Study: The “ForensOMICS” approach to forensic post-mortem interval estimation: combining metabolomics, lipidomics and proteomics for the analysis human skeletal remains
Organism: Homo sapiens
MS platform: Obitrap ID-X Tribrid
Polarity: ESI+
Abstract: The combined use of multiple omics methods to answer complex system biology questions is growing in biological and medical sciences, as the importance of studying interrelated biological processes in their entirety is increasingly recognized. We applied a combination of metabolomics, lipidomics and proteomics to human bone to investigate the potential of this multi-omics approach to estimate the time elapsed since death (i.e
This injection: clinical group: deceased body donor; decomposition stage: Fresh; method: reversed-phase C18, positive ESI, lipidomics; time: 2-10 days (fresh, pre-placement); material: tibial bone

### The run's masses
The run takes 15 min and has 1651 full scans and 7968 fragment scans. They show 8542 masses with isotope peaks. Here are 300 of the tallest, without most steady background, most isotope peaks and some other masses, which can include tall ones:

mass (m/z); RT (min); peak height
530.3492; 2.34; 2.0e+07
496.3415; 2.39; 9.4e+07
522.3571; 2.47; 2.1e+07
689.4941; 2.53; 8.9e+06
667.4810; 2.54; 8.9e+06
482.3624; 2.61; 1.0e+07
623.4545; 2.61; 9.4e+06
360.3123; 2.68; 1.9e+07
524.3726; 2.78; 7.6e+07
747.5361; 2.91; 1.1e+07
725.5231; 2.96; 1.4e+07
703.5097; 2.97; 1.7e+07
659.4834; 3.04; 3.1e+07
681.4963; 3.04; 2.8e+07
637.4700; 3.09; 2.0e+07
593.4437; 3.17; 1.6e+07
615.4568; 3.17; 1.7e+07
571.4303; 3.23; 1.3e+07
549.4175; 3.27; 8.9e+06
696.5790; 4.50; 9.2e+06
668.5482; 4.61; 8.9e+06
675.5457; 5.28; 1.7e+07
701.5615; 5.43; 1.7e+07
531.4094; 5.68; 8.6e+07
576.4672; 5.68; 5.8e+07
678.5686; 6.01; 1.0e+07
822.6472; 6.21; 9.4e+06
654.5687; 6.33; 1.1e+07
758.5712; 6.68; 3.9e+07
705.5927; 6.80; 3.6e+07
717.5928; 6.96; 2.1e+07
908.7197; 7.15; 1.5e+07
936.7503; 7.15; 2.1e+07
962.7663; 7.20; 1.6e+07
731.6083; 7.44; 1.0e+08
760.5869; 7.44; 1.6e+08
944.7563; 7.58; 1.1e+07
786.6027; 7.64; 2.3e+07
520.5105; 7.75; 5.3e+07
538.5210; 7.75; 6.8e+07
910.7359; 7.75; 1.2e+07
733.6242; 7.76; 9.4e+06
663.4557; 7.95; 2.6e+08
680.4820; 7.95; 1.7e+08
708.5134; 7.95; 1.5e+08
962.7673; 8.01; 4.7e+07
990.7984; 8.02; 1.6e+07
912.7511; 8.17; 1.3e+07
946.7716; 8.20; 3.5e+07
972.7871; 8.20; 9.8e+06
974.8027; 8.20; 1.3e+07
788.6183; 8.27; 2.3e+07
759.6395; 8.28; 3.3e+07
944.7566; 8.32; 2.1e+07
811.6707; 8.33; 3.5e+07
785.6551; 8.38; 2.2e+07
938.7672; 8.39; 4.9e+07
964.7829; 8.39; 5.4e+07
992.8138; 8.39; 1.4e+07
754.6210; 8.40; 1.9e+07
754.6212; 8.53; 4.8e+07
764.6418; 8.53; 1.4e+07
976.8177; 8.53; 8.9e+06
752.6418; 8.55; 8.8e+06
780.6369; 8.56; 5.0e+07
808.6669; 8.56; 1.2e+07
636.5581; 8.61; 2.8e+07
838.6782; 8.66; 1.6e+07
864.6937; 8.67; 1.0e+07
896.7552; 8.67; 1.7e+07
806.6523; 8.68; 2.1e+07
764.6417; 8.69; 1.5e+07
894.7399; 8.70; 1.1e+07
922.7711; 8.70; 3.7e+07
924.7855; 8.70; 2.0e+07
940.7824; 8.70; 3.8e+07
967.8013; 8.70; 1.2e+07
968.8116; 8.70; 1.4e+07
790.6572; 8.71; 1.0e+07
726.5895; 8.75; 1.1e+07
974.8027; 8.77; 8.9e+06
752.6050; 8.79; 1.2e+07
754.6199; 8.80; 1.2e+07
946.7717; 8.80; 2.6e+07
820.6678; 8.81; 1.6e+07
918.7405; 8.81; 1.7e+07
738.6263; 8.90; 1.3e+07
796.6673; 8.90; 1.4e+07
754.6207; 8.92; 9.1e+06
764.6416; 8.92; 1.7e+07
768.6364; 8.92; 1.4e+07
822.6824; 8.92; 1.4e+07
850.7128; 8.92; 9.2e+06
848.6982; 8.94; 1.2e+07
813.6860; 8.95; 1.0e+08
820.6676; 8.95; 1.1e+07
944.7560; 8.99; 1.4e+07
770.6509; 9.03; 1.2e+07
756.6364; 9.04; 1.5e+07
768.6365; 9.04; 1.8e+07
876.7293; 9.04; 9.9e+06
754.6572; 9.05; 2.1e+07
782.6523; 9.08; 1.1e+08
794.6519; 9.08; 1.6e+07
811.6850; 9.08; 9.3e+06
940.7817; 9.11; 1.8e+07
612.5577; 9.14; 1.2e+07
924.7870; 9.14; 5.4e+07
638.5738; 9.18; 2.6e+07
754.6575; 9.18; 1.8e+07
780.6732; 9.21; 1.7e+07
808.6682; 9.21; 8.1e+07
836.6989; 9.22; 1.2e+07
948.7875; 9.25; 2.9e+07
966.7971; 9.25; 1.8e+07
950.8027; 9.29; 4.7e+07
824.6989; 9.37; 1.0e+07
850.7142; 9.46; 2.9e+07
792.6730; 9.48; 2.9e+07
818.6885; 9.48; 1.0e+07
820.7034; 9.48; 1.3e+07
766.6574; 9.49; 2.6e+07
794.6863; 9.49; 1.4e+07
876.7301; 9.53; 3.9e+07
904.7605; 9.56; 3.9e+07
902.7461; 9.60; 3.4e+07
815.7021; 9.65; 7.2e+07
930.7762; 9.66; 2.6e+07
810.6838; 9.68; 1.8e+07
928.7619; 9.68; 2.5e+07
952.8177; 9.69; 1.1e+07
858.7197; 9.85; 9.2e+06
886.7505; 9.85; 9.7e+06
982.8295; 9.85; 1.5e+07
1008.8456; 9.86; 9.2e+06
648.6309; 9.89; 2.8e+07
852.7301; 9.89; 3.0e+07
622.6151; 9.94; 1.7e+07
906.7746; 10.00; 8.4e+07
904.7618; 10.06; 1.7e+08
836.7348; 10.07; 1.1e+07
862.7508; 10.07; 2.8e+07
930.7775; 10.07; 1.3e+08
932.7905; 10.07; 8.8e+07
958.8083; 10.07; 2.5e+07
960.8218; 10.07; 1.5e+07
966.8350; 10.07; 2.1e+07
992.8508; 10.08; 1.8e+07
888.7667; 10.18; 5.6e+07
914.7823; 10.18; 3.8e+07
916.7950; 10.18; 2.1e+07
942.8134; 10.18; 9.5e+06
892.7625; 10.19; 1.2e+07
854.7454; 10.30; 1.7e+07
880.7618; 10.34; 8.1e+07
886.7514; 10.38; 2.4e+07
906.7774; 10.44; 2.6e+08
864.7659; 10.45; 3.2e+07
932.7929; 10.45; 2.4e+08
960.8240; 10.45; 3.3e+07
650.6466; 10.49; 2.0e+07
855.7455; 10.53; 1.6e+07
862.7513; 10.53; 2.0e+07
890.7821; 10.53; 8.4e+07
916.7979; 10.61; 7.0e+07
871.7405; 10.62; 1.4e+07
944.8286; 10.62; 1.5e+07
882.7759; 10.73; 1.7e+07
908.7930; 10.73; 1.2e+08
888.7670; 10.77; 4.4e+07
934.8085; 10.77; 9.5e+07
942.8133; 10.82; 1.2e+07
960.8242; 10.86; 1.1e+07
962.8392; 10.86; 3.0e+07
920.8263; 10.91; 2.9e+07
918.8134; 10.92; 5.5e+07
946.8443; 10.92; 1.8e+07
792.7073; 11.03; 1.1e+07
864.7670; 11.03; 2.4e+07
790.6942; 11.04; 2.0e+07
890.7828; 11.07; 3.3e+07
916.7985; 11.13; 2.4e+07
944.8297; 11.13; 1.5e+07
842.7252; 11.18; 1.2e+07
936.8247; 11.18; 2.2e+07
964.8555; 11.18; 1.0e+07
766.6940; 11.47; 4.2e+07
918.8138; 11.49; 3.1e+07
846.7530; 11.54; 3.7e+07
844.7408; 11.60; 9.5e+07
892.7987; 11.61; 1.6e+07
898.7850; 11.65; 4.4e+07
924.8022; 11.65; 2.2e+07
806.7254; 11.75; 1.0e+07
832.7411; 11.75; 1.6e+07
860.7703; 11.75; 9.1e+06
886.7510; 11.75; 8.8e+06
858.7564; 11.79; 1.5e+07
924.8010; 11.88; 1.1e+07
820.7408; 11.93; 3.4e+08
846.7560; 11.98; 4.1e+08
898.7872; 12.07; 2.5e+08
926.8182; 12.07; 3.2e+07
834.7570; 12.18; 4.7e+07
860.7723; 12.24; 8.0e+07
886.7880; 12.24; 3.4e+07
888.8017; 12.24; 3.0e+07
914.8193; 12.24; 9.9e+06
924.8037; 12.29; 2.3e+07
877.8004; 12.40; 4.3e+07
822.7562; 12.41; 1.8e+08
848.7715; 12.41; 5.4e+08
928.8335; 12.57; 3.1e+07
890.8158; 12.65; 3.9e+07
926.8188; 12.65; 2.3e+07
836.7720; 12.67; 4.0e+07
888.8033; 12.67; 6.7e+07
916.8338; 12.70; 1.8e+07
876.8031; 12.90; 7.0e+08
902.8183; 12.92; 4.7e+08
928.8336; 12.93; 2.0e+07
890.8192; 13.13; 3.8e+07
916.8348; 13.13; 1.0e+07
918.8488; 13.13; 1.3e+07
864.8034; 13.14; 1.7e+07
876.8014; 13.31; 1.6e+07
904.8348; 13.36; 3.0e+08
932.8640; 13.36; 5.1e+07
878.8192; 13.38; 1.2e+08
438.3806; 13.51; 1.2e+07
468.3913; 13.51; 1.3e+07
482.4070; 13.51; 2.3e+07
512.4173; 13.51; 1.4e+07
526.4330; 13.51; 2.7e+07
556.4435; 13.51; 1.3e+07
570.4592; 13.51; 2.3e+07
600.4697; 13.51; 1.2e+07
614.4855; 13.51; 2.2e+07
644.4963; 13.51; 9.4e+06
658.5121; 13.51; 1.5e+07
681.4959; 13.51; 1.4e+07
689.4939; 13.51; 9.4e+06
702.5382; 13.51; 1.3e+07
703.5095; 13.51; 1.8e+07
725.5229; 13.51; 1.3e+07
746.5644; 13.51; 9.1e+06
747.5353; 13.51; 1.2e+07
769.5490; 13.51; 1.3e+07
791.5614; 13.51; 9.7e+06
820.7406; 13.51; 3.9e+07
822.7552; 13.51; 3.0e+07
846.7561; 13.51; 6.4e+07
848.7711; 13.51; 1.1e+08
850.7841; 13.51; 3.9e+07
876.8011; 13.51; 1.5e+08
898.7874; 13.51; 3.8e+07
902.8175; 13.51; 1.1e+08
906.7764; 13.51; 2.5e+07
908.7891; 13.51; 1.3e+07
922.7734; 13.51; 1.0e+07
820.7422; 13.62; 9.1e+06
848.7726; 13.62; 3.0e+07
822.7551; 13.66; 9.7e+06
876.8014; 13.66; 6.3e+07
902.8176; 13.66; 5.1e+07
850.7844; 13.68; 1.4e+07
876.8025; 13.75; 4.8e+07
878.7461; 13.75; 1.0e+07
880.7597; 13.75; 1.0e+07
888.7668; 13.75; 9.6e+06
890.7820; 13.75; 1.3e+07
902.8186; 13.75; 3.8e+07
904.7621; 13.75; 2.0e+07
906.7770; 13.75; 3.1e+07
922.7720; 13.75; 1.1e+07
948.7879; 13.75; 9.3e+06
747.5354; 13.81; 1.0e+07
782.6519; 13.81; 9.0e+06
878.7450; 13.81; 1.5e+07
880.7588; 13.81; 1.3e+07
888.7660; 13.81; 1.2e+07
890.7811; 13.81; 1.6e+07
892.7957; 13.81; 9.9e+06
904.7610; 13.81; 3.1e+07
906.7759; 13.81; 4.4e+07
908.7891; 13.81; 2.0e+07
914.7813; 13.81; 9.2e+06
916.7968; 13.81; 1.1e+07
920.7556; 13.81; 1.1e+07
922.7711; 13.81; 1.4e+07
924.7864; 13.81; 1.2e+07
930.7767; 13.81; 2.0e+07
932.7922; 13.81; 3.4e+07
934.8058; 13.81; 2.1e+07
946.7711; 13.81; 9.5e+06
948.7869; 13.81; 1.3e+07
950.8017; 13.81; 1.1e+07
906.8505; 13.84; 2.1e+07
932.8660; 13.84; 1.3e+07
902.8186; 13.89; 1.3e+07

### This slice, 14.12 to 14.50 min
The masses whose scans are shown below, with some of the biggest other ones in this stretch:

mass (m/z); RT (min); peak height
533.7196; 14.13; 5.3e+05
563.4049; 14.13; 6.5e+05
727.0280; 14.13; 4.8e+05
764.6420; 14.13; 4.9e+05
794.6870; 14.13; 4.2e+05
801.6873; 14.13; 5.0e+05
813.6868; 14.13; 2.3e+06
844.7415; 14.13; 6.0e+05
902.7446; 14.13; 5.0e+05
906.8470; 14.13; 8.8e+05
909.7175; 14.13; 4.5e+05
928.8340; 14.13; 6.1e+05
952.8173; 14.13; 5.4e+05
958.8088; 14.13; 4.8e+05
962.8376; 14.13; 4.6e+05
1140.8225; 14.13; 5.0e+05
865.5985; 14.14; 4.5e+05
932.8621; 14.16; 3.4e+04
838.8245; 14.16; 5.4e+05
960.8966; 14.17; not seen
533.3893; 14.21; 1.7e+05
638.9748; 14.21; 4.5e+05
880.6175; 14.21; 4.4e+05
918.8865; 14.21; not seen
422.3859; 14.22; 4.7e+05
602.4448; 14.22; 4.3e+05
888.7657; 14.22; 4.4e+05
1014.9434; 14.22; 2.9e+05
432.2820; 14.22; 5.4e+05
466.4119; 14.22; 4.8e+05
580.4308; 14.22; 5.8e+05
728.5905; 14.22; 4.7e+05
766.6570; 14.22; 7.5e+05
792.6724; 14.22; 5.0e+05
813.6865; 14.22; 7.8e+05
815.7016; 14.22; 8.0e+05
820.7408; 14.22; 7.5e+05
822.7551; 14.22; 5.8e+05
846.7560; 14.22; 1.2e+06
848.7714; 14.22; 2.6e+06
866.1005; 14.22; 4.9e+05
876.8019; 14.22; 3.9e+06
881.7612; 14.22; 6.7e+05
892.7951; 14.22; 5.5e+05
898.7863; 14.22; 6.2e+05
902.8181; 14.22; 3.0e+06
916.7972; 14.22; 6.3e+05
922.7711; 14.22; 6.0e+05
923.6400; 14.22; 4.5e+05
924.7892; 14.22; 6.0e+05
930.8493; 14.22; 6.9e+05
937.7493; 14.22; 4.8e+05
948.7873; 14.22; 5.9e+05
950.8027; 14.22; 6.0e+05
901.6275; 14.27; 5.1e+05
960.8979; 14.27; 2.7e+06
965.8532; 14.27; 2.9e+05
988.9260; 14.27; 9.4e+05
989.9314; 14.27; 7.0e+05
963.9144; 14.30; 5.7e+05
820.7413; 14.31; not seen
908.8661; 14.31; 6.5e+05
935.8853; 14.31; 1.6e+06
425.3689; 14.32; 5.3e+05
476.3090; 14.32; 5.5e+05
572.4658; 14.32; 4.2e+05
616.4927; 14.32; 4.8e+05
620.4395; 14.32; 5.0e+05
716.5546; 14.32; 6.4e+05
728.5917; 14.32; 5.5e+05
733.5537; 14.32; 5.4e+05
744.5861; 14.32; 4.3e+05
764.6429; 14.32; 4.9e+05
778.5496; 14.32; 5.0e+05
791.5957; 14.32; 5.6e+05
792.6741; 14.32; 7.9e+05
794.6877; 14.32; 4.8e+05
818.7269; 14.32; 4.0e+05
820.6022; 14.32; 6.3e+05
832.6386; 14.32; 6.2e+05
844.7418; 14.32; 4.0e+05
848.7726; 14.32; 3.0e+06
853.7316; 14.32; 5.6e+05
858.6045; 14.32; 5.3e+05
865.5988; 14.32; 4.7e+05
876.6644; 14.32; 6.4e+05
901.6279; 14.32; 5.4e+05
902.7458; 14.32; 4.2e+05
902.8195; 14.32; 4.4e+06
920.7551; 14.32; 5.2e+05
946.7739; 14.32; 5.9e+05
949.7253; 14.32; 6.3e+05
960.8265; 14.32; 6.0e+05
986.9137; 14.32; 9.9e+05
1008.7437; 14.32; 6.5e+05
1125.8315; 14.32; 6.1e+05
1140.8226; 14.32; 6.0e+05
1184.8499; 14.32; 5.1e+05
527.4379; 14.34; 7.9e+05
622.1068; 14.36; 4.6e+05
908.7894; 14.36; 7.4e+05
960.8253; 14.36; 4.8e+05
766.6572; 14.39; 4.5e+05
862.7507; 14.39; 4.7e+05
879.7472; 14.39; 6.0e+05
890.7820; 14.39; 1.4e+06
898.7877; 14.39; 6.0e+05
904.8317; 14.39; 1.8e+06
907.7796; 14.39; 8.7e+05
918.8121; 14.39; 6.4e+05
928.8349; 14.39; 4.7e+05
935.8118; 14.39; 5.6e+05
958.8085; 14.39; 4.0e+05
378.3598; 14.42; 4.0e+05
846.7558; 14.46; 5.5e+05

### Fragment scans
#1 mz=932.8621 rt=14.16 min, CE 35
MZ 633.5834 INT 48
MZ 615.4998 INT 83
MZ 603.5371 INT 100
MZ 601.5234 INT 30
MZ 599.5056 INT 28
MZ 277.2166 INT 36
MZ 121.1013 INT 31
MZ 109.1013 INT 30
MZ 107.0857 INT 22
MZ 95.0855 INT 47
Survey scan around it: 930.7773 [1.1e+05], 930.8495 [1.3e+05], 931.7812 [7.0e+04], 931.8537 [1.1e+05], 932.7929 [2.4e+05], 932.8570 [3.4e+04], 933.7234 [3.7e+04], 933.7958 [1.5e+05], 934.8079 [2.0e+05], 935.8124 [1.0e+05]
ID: Tentative composition C59H112NO6+. The spectrum may be mixed.

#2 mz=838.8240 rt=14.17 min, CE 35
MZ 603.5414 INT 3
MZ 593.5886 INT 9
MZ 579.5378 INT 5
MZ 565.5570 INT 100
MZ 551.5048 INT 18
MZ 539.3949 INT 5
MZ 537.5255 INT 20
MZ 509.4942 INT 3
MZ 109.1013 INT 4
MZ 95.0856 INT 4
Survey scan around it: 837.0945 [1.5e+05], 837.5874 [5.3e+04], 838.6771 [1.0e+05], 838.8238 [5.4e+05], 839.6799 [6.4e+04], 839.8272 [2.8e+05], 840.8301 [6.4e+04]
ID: Tentative composition C53H108NO5+.
Peak formulas, by exact mass:
593.5886 C39H77O3+
565.5570 C37H73O3+
537.5255 C35H69O3+

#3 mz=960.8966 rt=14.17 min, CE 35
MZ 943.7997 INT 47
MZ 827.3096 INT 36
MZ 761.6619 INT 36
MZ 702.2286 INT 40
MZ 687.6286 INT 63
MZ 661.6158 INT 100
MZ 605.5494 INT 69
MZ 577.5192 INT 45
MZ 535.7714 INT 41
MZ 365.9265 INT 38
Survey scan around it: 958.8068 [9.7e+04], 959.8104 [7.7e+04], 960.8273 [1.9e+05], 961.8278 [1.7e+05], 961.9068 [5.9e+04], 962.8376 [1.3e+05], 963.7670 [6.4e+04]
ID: [M+NH4]+ of TG 58:2, C61H114O6 (rule-based lipid annotation).
Peak formulas, by exact mass:
687.6286 C45H83O4+
661.6158 C43H81O4+
605.5494 C39H73O4+
577.5192 C37H69O4+

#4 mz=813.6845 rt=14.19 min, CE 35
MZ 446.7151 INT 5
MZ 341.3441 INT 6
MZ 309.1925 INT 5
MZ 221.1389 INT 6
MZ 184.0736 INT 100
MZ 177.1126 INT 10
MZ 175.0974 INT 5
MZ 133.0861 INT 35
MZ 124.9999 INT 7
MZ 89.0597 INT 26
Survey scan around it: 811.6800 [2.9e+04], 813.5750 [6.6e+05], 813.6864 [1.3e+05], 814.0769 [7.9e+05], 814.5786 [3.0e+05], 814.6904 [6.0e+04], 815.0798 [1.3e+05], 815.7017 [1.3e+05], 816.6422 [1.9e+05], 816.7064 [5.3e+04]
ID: [M+H]+ of SM 42:2;O2, C47H93N2O6P.
Peak formulas, by exact mass:
184.0736 C5H15NO4P+
124.9999 C2H6O4P+

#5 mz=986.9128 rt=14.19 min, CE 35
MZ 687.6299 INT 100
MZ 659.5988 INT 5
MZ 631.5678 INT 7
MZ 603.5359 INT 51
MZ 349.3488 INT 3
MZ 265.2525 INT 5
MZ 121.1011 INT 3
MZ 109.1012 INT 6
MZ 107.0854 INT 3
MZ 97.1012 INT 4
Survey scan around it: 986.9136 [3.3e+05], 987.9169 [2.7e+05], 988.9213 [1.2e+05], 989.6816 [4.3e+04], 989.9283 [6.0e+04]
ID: [M+NH4]+ of TG 60:3, C63H116O6 (rule-based lipid annotation).
Peak formulas, by exact mass:
687.6299 C45H83O4+
659.5988 C43H79O4+
631.5678 C41H75O4+
603.5359 C39H71O4+
265.2525 C18H33O+
109.1012 C8H13+
97.1012 C7H13+

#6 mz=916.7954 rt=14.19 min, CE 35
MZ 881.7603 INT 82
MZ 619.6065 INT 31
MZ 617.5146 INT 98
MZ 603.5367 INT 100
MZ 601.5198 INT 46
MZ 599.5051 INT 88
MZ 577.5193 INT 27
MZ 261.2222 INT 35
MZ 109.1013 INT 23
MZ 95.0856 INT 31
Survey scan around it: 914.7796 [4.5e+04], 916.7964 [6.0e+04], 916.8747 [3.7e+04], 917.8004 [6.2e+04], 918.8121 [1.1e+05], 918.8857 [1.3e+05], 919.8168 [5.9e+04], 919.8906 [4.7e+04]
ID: The ion is C57H106NO7+.
Peak formulas, by exact mass:
881.7603 C57H101O6+ (loss of H2O + NH3)
619.6065 C44H77N+•
617.5146 C39H69O5+
603.5367 C39H71O4+
601.5198 C39H69O4+
599.5051 C39H67O4+
577.5193 C37H69O4+
261.2222 C18H29O+
109.1013 C8H13+
95.0856 C7H11+

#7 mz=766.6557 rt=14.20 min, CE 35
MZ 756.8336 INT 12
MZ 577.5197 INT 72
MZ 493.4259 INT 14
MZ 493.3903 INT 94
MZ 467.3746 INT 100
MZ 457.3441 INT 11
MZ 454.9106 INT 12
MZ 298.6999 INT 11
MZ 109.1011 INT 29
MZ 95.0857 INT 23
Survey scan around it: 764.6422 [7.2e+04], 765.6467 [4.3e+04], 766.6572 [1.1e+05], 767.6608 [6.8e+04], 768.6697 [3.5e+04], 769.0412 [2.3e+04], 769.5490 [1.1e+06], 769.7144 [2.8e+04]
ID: Tentative composition C46H88NO7+.
Peak formulas, by exact mass:
577.5197 C37H69O4+
493.4259 C31H57O4+
493.3903 C30H53O5+
467.3746 C28H51O5+
109.1011 C8H13+
95.0857 C7H11+

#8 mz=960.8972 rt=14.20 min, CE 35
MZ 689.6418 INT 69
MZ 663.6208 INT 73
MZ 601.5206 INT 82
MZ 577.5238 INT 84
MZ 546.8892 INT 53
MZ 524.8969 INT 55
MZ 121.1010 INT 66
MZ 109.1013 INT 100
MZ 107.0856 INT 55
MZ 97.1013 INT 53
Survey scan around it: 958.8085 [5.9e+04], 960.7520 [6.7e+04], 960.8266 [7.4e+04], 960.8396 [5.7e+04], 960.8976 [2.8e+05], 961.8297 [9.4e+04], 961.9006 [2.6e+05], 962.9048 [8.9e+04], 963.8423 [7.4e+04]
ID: Likely formula C61H114O6 ([M+NH4]+, ion C61H118NO6+).

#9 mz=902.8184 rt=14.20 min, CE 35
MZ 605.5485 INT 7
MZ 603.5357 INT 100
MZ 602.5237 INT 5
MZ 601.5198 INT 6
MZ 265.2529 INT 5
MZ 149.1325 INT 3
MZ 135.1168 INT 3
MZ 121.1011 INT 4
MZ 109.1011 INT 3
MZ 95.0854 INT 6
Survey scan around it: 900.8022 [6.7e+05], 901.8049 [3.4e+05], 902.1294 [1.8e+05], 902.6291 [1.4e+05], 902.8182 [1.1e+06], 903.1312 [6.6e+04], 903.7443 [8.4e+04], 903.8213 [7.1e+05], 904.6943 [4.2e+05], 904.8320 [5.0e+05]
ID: Level 3: TG 54:3 | C57H104O6 | [M+NH4]+.
Peak formulas, by exact mass:
605.5485 C39H73O4+
603.5357 C39H71O4+
601.5198 C39H69O4+
265.2529 C18H33O+
95.0854 C7H11+

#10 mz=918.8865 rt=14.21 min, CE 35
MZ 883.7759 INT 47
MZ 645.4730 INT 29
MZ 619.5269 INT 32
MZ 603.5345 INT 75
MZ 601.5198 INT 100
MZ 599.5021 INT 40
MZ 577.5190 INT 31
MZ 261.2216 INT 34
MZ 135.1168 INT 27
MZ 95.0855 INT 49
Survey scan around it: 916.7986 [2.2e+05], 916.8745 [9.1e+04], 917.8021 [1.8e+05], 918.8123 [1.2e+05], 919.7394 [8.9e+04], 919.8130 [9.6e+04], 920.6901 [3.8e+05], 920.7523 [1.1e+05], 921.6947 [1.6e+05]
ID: Tentative composition C59H116NO5+. Some main peaks are unassigned, so the spectrum may be mixed.

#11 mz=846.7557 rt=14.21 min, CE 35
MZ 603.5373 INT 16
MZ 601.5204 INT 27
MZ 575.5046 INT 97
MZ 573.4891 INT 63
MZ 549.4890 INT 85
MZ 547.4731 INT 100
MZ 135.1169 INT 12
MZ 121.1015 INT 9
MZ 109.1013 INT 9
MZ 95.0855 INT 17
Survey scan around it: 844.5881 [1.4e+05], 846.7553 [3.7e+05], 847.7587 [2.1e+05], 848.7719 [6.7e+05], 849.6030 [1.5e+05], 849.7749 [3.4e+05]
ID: [M+NH4]+ of TG 50:3, C53H96O6 (rule-based lipid annotation). Sum composition; the individual chains are not resolved.
Peak formulas, by exact mass:
603.5373 C39H71O4+
601.5204 C39H69O4+
575.5046 C37H67O4+
573.4891 C37H65O4+
549.4890 C35H65O4+
547.4731 C35H63O4+
109.1013 C8H13+
95.0855 C7H11+

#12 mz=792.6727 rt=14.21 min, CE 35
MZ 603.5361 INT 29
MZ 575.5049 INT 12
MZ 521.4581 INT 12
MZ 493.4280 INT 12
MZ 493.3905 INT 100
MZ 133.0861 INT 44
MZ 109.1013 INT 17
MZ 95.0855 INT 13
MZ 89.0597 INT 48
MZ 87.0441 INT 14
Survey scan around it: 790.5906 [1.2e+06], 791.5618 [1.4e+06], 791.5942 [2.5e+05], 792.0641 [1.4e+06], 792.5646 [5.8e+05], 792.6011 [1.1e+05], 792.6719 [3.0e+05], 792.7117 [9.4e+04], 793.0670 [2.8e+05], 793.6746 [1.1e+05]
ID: Tentative composition C48H90NO7+. The spectrum may be mixed.
Peak formulas, by exact mass:
603.5361 C39H71O4+
575.5049 C37H67O4+
521.4581 C33H61O4+
493.3905 C30H53O5+
109.1013 C8H13+
95.0855 C7H11+
87.0441 C4H7O2+

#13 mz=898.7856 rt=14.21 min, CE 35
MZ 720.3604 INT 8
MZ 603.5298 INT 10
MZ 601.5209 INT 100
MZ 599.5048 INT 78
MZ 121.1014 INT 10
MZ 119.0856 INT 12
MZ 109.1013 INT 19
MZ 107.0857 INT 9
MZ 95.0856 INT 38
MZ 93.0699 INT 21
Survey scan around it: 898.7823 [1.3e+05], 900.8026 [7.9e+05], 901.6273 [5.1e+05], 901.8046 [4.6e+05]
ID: Likely formula C57H100O6 ([M+NH4]+, ion C57H104NO6+). Class: Glycerolipids.
Peak formulas, by exact mass:
601.5209 C39H69O4+
599.5048 C39H67O4+
119.0856 C9H11+
109.1013 C8H13+
107.0857 C8H11+
95.0856 C7H11+
93.0699 C7H9+

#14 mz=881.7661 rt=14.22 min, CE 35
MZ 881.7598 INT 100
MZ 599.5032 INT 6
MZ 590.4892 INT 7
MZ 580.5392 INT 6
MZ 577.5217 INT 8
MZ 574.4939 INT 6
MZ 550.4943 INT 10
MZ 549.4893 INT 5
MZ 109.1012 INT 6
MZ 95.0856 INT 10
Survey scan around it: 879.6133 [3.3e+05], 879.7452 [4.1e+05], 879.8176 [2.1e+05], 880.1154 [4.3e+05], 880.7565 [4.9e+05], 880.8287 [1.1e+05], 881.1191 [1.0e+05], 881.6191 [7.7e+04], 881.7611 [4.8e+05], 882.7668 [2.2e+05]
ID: Fragments with one fitting formula: 109.1012 C8H13+, 95.0856 C7H11+.

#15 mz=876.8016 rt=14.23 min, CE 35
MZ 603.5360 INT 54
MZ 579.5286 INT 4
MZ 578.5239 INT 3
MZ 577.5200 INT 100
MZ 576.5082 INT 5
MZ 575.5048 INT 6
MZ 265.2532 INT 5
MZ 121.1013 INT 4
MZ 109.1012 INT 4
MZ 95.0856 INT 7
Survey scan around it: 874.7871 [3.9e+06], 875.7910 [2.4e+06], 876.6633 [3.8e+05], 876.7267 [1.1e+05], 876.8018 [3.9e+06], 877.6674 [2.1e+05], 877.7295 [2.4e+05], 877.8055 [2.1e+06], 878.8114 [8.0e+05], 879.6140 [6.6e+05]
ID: Lipid: TG 52:2 (C55H102O6, [M+NH4]+).
Peak formulas, by exact mass:
603.5360 C39H71O4+
577.5200 C37H69O4+
575.5048 C37H67O4+
265.2532 C18H33O+
95.0856 C7H11+

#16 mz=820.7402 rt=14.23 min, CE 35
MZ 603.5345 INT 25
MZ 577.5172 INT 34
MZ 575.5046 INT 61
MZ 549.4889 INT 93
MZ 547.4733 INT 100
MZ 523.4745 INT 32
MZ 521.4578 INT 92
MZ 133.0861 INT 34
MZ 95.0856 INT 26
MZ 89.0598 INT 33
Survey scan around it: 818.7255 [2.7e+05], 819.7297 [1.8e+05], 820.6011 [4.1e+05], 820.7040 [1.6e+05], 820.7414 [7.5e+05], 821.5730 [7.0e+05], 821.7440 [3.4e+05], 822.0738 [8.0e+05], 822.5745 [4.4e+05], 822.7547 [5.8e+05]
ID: triacylglycerol; TG 48:2; C51H94O6; [M+NH4]+.
Peak formulas, by exact mass:
603.5345 C39H71O4+
577.5172 C37H69O4+
575.5046 C37H67O4+
549.4889 C35H65O4+
547.4733 C35H63O4+
523.4745 C33H63O4+
521.4578 C33H61O4+
95.0856 C7H11+

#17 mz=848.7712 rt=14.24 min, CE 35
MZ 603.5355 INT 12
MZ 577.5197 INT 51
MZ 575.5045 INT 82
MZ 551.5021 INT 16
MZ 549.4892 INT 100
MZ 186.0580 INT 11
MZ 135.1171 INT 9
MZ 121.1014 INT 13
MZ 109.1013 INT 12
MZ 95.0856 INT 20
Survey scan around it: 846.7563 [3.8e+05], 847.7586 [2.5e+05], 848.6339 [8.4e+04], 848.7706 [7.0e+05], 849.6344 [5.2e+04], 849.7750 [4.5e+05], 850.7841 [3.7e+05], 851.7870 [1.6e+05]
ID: triacylglycerol; TG 50:2; C53H98O6; [M+NH4]+.
Peak formulas, by exact mass:
603.5355 C39H71O4+
577.5197 C37H69O4+
575.5045 C37H67O4+
551.5021 C35H67O4+
549.4892 C35H65O4+
109.1013 C8H13+
95.0856 C7H11+

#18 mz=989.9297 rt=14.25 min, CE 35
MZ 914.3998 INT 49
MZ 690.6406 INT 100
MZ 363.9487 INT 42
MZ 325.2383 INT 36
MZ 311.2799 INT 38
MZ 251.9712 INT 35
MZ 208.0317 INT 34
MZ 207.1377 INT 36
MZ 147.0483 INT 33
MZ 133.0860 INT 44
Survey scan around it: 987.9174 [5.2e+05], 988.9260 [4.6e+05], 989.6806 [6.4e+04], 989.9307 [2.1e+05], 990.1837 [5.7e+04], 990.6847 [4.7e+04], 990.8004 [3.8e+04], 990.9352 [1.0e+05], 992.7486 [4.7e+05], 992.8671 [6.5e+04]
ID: Tentative composition C63H122NO6+. The selected precursor is its M+1 isotope peak.

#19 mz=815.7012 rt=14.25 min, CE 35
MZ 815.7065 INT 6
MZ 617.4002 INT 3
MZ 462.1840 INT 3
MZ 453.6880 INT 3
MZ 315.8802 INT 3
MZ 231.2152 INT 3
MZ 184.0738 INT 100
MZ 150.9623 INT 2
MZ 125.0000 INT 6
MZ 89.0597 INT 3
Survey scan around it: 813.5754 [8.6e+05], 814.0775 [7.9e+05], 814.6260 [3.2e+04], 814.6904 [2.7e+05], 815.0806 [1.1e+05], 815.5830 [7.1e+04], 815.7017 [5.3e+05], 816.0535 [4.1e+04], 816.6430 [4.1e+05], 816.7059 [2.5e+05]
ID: Level 3: SM 42:1;O2 | C47H95N2O6P | [M+H]+.
Peak formulas, by exact mass:
815.7065 precursor
184.0738 C5H15NO4P+
125.0000 C2H6O4P+

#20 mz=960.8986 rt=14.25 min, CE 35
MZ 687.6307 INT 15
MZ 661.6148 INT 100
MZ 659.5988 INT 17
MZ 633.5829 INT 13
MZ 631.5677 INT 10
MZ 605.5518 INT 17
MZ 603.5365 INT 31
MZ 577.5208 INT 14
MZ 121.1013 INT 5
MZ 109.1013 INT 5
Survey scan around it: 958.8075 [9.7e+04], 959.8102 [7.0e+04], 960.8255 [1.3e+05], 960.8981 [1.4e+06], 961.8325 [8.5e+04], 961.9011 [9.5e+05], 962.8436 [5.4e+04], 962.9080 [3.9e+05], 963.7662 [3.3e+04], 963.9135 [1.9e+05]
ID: Lipid: TG 58:2 (C61H114O6, [M+NH4]+).
Peak formulas, by exact mass:
687.6307 C45H83O4+
661.6148 C43H81O4+
659.5988 C43H79O4+
633.5829 C41H77O4+
631.5677 C41H75O4+
605.5518 C39H73O4+
603.5365 C39H71O4+
577.5208 C37H69O4+
109.1013 C8H13+

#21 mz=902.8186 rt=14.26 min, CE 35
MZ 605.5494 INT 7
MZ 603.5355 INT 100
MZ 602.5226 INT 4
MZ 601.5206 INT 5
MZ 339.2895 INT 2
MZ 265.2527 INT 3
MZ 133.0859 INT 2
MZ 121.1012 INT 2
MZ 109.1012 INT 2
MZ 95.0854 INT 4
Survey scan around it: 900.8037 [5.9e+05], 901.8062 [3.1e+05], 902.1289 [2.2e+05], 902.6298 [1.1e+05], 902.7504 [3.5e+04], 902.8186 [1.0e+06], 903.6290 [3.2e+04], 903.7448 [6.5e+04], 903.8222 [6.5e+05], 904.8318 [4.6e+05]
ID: triacylglycerol; TG 54:3; C57H104O6; [M+NH4]+.
Peak formulas, by exact mass:
605.5494 C39H73O4+
603.5355 C39H71O4+
601.5206 C39H69O4+

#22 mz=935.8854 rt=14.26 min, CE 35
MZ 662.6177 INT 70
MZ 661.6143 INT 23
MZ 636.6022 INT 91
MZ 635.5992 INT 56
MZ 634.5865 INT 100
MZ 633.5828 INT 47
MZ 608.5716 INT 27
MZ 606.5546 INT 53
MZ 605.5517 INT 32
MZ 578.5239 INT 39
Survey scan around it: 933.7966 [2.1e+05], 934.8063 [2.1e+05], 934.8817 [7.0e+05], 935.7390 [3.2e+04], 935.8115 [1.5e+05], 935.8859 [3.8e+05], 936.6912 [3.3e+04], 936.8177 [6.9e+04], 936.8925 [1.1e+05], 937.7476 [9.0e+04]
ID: The ion is C59H116NO6+. The selected precursor is its M+1 isotope peak.

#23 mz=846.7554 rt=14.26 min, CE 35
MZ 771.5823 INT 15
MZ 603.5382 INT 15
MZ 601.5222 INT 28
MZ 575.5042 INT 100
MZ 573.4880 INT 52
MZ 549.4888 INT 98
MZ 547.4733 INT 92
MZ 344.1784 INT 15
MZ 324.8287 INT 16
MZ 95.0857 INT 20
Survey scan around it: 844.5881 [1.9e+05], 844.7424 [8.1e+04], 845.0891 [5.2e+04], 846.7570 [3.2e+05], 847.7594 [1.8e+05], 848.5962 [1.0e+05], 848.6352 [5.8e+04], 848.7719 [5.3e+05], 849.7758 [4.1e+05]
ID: triacylglycerol; TG 50:3; C53H96O6; [M+NH4]+.
Peak formulas, by exact mass:
575.5042 C37H67O4+
573.4880 C37H65O4+
549.4888 C35H65O4+
547.4733 C35H63O4+
95.0857 C7H11+

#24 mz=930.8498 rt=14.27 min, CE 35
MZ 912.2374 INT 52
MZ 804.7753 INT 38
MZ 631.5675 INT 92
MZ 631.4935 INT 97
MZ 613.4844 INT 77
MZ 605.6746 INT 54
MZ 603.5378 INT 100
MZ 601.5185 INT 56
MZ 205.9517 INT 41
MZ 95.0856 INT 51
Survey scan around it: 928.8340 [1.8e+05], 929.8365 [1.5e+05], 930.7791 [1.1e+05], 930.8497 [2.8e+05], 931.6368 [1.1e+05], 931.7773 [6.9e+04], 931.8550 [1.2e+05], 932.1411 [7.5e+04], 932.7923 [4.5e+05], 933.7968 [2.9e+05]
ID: triacylglycerol; TG 56:3; C59H108O6; [M+NH4]+.
Peak formulas, by exact mass:
804.7753 C56H100O2+•
631.5675 C41H75O4+
601.5185 C39H69O4+
95.0856 C7H11+

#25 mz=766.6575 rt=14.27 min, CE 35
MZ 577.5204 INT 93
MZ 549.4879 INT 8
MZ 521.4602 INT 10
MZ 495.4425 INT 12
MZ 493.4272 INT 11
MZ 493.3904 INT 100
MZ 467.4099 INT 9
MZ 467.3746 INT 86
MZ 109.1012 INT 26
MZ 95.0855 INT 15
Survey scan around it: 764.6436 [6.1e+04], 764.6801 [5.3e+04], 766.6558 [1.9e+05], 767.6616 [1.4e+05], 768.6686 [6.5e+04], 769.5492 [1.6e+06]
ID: Tentative composition C46H88NO7+.
Peak formulas, by exact mass:
577.5204 C37H69O4+
549.4879 C35H65O4+
495.4425 C31H59O4+
493.4272 C31H57O4+
493.3904 C30H53O5+
467.4099 C29H55O4+
467.3746 C28H51O5+
109.1012 C8H13+
95.0855 C7H11+

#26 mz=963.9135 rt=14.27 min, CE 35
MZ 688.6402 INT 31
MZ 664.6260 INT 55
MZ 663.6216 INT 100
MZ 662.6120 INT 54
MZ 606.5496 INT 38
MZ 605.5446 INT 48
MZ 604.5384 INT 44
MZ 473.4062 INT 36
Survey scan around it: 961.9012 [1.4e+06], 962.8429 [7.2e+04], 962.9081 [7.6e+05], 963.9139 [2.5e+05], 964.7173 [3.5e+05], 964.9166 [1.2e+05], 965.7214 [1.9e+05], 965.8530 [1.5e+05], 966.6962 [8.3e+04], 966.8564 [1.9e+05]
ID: Tentative composition C61H120NO6+. The selected precursor is its M+1 isotope peak.

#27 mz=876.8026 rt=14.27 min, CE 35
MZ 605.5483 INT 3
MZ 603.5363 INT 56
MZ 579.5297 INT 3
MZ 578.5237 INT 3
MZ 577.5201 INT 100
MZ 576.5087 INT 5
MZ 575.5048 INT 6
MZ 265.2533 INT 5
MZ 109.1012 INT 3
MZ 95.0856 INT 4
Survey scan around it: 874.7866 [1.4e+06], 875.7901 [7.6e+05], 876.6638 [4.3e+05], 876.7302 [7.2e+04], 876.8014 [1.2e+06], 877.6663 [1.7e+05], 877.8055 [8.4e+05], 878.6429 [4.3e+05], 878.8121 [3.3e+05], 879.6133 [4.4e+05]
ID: [M+NH4]+ of TG 52:2, C55H102O6 (rule-based lipid annotation).
Peak formulas, by exact mass:
603.5363 C39H71O4+
577.5201 C37H69O4+
575.5048 C37H67O4+
265.2533 C18H33O+
95.0856 C7H11+

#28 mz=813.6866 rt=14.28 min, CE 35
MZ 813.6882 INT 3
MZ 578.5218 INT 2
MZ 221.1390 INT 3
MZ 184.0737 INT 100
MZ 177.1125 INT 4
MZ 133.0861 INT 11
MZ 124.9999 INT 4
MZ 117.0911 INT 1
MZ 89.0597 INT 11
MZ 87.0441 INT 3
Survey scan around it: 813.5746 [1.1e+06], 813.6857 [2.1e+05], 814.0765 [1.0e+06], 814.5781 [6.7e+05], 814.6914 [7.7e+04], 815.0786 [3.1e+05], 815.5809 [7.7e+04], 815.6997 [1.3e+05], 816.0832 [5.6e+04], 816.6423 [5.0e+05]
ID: [M+H]+ of SM 42:2;O2, C47H93N2O6P.
Peak formulas, by exact mass:
813.6882 precursor
184.0737 C5H15NO4P+

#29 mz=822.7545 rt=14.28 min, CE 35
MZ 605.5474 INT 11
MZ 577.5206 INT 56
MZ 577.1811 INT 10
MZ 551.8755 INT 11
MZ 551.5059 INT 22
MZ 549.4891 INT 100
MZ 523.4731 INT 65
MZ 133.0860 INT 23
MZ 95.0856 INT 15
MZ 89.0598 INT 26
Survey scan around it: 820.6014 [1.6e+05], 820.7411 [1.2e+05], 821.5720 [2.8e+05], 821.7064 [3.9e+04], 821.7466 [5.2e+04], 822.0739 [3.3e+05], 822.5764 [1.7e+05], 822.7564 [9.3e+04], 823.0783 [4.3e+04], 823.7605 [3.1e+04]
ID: Likely formula C51H96O6 ([M+NH4]+, ion C51H100NO6+). Class: Glycerolipids.
Peak formulas, by exact mass:
577.5206 C37H69O4+
551.5059 C35H67O4+
549.4891 C35H65O4+
523.4731 C33H63O4+
95.0856 C7H11+

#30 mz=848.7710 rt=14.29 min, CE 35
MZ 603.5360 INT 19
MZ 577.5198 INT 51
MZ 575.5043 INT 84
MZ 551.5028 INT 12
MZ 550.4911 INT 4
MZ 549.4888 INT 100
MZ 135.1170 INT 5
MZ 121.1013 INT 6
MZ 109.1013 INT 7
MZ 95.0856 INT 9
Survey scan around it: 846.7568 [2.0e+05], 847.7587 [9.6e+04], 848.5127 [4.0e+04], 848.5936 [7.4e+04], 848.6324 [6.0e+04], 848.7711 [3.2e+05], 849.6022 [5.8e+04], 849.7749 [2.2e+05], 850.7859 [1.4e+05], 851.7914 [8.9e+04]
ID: [M+NH4]+ of TG 50:2, C53H98O6 (rule-based lipid annotation). Sum composition; the individual chains are not resolved.
Peak formulas, by exact mass:
603.5360 C39H71O4+
577.5198 C37H69O4+
575.5043 C37H67O4+
551.5028 C35H67O4+
549.4888 C35H65O4+
109.1013 C8H13+
95.0856 C7H11+

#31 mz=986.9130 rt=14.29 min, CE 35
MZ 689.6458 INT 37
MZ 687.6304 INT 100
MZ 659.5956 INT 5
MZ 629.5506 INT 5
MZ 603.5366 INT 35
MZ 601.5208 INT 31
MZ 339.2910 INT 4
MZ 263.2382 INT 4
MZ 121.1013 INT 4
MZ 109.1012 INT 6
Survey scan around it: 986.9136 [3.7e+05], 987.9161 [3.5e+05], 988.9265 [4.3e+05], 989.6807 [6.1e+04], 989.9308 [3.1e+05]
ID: Lipid: TG 60:3 (C63H116O6, [M+NH4]+).
Peak formulas, by exact mass:
689.6458 C45H85O4+
687.6304 C45H83O4+
659.5956 C43H79O4+
629.5506 C41H73O4+
603.5366 C39H71O4+
601.5208 C39H69O4+
339.2910 C21H39O3+
109.1012 C8H13+

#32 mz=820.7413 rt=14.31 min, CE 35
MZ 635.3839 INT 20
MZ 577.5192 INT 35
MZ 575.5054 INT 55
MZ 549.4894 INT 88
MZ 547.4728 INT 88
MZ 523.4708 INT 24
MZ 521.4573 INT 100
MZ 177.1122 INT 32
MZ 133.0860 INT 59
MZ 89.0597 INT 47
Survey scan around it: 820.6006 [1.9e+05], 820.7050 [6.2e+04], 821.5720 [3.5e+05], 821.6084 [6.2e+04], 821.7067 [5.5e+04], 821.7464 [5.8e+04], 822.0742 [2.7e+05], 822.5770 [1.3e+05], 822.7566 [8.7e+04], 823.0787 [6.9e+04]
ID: triacylglycerol; TG 48:2; C51H94O6; [M+NH4]+. Sum composition; the individual chains are not resolved.
Peak formulas, by exact mass:
577.5192 C37H69O4+
575.5054 C37H67O4+
549.4894 C35H65O4+
547.4728 C35H63O4+
523.4708 C33H63O4+
521.4573 C33H61O4+

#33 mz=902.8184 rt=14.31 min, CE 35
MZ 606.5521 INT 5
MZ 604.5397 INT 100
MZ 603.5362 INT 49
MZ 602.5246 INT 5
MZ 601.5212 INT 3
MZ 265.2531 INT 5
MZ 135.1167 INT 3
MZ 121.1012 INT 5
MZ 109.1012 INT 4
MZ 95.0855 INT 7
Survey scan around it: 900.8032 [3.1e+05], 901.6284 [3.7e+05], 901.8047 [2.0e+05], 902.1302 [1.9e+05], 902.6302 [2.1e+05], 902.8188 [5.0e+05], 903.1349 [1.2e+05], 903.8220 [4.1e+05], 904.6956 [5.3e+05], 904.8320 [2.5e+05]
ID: [M+NH4]+ of TG 54:3, C57H104O6 (rule-based lipid annotation).
Peak formulas, by exact mass:
603.5362 C39H71O4+
265.2531 C18H33O+
109.1012 C8H13+
95.0855 C7H11+

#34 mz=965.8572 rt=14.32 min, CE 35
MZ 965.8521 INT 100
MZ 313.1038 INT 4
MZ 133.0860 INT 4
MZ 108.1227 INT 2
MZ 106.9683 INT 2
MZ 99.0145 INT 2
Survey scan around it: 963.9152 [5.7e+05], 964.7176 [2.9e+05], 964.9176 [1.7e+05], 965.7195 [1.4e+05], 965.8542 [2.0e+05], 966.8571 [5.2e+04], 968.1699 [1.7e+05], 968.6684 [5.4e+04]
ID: Comes out with scan 20, and together they fit one molecule, C61H114O6, as [M+NH4]+ there and [M+Na]+ here. So this ion is probably C61H114NaO6+.

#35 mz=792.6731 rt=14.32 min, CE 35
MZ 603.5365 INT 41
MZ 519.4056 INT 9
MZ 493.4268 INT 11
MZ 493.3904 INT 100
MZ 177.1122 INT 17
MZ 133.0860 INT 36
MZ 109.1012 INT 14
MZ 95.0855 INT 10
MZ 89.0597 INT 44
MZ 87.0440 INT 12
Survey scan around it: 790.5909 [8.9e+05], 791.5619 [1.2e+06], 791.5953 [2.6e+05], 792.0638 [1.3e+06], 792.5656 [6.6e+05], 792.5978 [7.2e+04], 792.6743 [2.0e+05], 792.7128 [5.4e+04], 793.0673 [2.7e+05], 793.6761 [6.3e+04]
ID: Tentative composition C48H90NO7+. The spectrum may be mixed.
Peak formulas, by exact mass:
603.5365 C39H71O4+
519.4056 C32H55O5+
493.4268 C31H57O4+
493.3904 C30H53O5+
109.1012 C8H13+
95.0855 C7H11+
87.0440 C4H7O2+

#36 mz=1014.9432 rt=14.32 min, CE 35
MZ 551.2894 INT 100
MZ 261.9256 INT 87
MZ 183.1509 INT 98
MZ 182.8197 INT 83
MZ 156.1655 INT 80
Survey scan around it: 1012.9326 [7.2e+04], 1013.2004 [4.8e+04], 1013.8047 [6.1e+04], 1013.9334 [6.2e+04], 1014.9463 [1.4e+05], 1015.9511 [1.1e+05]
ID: Tentative composition C65H124NO6+. This scan alone may not settle the call. Some main peaks are unassigned, so the spectrum may be mixed.

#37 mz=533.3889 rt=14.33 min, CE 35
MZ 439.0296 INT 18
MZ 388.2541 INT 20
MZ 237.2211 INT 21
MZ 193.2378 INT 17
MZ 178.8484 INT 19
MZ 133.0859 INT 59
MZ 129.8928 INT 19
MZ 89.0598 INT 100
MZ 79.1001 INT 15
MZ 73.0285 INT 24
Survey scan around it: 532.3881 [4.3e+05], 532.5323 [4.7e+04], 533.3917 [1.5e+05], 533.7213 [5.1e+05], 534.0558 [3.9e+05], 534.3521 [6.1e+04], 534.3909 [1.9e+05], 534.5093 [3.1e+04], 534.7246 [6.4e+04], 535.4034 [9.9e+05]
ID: Fragments with one fitting formula: 133.0859 C6H13O3+, 89.0598 C4H9O2+, 73.0285 C3H5O2+. Commonly read as 133.0859 (polyethylene glycol unit), 89.0598 (polyethylene glycol unit), though other structures fit. The spectrum may be mixed.

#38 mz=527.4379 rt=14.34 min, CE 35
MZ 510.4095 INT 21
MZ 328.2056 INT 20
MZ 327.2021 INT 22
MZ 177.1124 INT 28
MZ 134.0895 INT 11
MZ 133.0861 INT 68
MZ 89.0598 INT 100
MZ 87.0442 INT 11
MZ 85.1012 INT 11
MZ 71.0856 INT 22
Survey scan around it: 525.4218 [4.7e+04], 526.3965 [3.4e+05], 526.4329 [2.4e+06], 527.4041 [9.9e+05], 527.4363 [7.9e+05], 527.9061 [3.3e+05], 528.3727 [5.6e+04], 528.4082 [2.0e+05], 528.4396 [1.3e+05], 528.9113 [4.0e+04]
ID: Tentative composition C27H60NO8+. The selected precursor is its M+1 isotope peak. The spectrum may be mixed.

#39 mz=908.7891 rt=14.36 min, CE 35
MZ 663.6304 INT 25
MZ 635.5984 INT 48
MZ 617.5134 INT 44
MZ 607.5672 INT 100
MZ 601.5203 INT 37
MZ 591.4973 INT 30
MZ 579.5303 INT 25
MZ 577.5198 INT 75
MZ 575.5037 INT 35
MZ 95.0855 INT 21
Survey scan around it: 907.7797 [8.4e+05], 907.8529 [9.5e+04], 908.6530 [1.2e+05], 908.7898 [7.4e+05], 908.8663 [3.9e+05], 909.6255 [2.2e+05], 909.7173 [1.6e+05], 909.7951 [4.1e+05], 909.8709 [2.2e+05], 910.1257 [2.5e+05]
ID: Tentative composition C55H104NO8+. The selected precursor is its M+2 isotope peak.

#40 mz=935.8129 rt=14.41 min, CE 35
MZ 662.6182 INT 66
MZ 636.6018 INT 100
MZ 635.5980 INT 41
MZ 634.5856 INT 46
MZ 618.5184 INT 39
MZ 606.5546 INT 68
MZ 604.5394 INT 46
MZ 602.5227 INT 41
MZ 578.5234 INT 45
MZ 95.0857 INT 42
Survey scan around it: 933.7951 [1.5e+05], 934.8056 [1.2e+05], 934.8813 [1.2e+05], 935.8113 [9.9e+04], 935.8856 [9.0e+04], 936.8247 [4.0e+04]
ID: Tentative composition C57H108NO8+. The selected precursor is its M+1 isotope peak.

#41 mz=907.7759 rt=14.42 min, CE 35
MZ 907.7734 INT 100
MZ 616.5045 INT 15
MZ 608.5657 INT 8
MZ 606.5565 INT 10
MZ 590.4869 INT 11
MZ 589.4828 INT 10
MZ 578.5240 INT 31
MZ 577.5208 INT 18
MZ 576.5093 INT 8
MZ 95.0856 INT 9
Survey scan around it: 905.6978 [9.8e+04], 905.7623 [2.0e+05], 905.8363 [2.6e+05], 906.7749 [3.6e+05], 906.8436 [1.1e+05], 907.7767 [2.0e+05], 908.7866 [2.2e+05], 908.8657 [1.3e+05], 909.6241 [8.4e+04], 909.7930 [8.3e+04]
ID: Tentative composition C57H104NaO6+.
Peak formulas, by exact mass:
907.7734 precursor
577.5208 C37H69O4+
95.0856 C7H11+

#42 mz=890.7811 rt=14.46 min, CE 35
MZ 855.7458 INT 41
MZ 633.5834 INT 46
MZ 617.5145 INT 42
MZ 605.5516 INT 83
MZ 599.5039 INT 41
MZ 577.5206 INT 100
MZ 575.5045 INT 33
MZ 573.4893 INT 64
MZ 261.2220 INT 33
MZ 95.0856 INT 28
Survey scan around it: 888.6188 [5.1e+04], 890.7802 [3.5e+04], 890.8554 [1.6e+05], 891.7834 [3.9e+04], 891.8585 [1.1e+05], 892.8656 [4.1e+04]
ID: Tentative composition C55H104NO7+. The spectrum may be mixed.
Peak formulas, by exact mass:
855.7458 C55H99O6+ (loss of H2O + NH3)
633.5834 C41H77O4+
617.5145 C39H69O5+
605.5516 C39H73O4+
577.5206 C37H69O4+
575.5045 C37H67O4+
573.4893 C37H65O4+
261.2220 C18H29O+
95.0856 C7H11+

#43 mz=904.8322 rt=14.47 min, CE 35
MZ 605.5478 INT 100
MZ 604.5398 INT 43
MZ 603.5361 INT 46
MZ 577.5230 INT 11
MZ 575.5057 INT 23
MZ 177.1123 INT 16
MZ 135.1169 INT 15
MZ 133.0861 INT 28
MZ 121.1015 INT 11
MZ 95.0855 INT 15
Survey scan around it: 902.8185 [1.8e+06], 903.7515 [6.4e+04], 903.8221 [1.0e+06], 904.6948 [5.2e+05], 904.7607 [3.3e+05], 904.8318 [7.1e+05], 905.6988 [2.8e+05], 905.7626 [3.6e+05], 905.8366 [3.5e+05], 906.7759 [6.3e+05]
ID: The ion is C57H110NO6+. The spectrum may be mixed.
Peak formulas, by exact mass:
603.5361 C39H71O4+
575.5057 C37H67O4+
95.0855 C7H11+

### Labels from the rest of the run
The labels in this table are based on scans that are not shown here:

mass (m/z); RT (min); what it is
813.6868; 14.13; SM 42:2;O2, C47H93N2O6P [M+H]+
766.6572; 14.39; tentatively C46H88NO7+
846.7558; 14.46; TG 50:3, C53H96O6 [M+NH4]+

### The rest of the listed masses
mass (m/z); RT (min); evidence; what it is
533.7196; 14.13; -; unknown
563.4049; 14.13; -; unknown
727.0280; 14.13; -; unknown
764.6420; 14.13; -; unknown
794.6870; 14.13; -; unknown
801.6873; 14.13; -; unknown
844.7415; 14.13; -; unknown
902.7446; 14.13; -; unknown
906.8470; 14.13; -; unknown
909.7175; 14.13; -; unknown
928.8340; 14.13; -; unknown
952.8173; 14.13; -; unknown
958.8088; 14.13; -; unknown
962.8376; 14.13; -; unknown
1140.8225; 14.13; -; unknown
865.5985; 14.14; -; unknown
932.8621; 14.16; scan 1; perhaps an isotope peak of C59H112NO6+
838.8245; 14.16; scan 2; tentatively C53H108NO5+
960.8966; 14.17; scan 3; TG 58:2, C61H114O6 [M+NH4]+ (not in the survey scan, so doubtful)
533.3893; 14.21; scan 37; unknown
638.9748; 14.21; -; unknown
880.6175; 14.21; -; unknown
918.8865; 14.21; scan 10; tentatively C59H116NO5+ (the spectrum may be mixed) (not in the survey scan, so doubtful)
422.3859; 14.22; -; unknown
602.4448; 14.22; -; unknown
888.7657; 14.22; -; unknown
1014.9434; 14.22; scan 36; tentatively C65H124NO6+ (the spectrum may be mixed)
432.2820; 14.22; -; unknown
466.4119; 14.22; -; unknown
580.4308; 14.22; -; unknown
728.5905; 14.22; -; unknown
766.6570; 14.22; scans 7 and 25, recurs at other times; tentatively C46H88NO7+ (perhaps background, or a peak's tail)
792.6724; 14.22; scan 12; tentatively C48H90NO7+ (the spectrum may be mixed)
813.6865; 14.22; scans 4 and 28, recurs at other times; SM 42:2;O2, C47H93N2O6P [M+H]+ (perhaps background, or a peak's tail)
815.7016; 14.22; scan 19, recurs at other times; SM 42:1;O2, C47H95N2O6P [M+H]+ (perhaps background, or a peak's tail)
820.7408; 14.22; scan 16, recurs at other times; TG 48:2, C51H94O6 [M+NH4]+ (perhaps background, or a peak's tail)
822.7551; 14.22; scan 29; probably C51H96O6 [M+NH4]+
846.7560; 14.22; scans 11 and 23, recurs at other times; TG 50:3, C53H96O6 [M+NH4]+ (perhaps background, or a peak's tail)
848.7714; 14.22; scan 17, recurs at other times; TG 50:2, C53H98O6 [M+NH4]+ (perhaps background, or a peak's tail)
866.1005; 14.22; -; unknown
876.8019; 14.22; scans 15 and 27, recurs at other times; TG 52:2, C55H102O6 [M+NH4]+ (perhaps background, or a peak's tail)
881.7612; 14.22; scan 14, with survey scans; probably an isotope peak of 880.7567
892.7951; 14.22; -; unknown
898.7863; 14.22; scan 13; probably C57H100O6 [M+NH4]+
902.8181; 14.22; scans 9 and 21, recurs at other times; TG 54:3, C57H104O6 [M+NH4]+ (perhaps background, or a peak's tail)
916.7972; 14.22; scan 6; C57H106NO7+
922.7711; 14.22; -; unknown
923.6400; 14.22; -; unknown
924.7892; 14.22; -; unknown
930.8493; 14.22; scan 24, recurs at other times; TG 56:3, C59H108O6 [M+NH4]+ (perhaps background, or a peak's tail)
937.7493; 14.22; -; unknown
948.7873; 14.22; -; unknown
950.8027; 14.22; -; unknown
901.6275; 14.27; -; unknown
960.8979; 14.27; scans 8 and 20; TG 58:2, C61H114O6 [M+NH4]+
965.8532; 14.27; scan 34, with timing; probably [M+Na]+ of the molecule that gives 960.8979 (TG 58:2)
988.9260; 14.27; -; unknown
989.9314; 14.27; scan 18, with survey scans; probably an isotope peak of 988.9260
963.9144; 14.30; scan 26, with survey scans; probably an isotope peak of 960.8979
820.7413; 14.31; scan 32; TG 48:2, C51H94O6 [M+NH4]+ (not in the survey scan, so doubtful)
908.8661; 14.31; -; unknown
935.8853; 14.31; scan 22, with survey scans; probably an isotope peak of 934.8819
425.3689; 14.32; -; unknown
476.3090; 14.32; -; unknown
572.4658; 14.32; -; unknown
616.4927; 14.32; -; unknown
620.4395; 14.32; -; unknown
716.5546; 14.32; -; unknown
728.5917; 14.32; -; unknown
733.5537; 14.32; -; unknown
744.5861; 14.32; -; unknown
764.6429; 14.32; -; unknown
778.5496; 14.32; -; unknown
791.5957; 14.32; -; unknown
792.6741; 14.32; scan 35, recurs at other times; tentatively C48H90NO7+ (the spectrum may be mixed) (perhaps background, or a peak's tail)
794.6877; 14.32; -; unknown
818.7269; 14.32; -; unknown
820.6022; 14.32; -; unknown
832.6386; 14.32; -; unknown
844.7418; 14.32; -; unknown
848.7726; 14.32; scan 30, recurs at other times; TG 50:2, C53H98O6 [M+NH4]+ (perhaps background, or a peak's tail)
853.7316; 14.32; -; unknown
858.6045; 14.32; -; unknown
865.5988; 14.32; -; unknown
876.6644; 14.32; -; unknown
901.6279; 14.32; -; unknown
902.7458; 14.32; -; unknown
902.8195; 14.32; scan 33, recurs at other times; TG 54:3, C57H104O6 [M+NH4]+ (perhaps background, or a peak's tail)
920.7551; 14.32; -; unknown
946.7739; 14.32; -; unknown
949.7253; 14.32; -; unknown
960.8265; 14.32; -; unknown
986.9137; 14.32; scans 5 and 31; TG 60:3, C63H116O6 [M+NH4]+
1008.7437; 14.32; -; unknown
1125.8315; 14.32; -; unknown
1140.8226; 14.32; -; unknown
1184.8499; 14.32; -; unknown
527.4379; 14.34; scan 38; perhaps an isotope peak of C27H60NO8+
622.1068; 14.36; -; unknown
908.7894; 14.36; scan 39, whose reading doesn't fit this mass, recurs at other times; unknown (perhaps background, or a peak's tail)
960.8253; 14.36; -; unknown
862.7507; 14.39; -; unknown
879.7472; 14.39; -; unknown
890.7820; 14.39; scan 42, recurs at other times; tentatively C55H104NO7+ (the spectrum may be mixed) (perhaps background, or a peak's tail)
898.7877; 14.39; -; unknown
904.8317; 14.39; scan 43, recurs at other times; C57H110NO6+ (the spectrum may be mixed) (perhaps background, or a peak's tail)
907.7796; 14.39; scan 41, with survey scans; probably an isotope peak of 906.7769, and not the ion that its scan alone suggests
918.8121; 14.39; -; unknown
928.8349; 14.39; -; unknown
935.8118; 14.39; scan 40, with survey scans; probably an isotope peak of 934.8073
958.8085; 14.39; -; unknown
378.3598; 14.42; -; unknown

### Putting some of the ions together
- At 14.27 min, 2 masses probably come from one molecule, TG 58:2 (C61H114O6): 960.8979 [M+NH4]+ and 965.8532 [M+Na]+.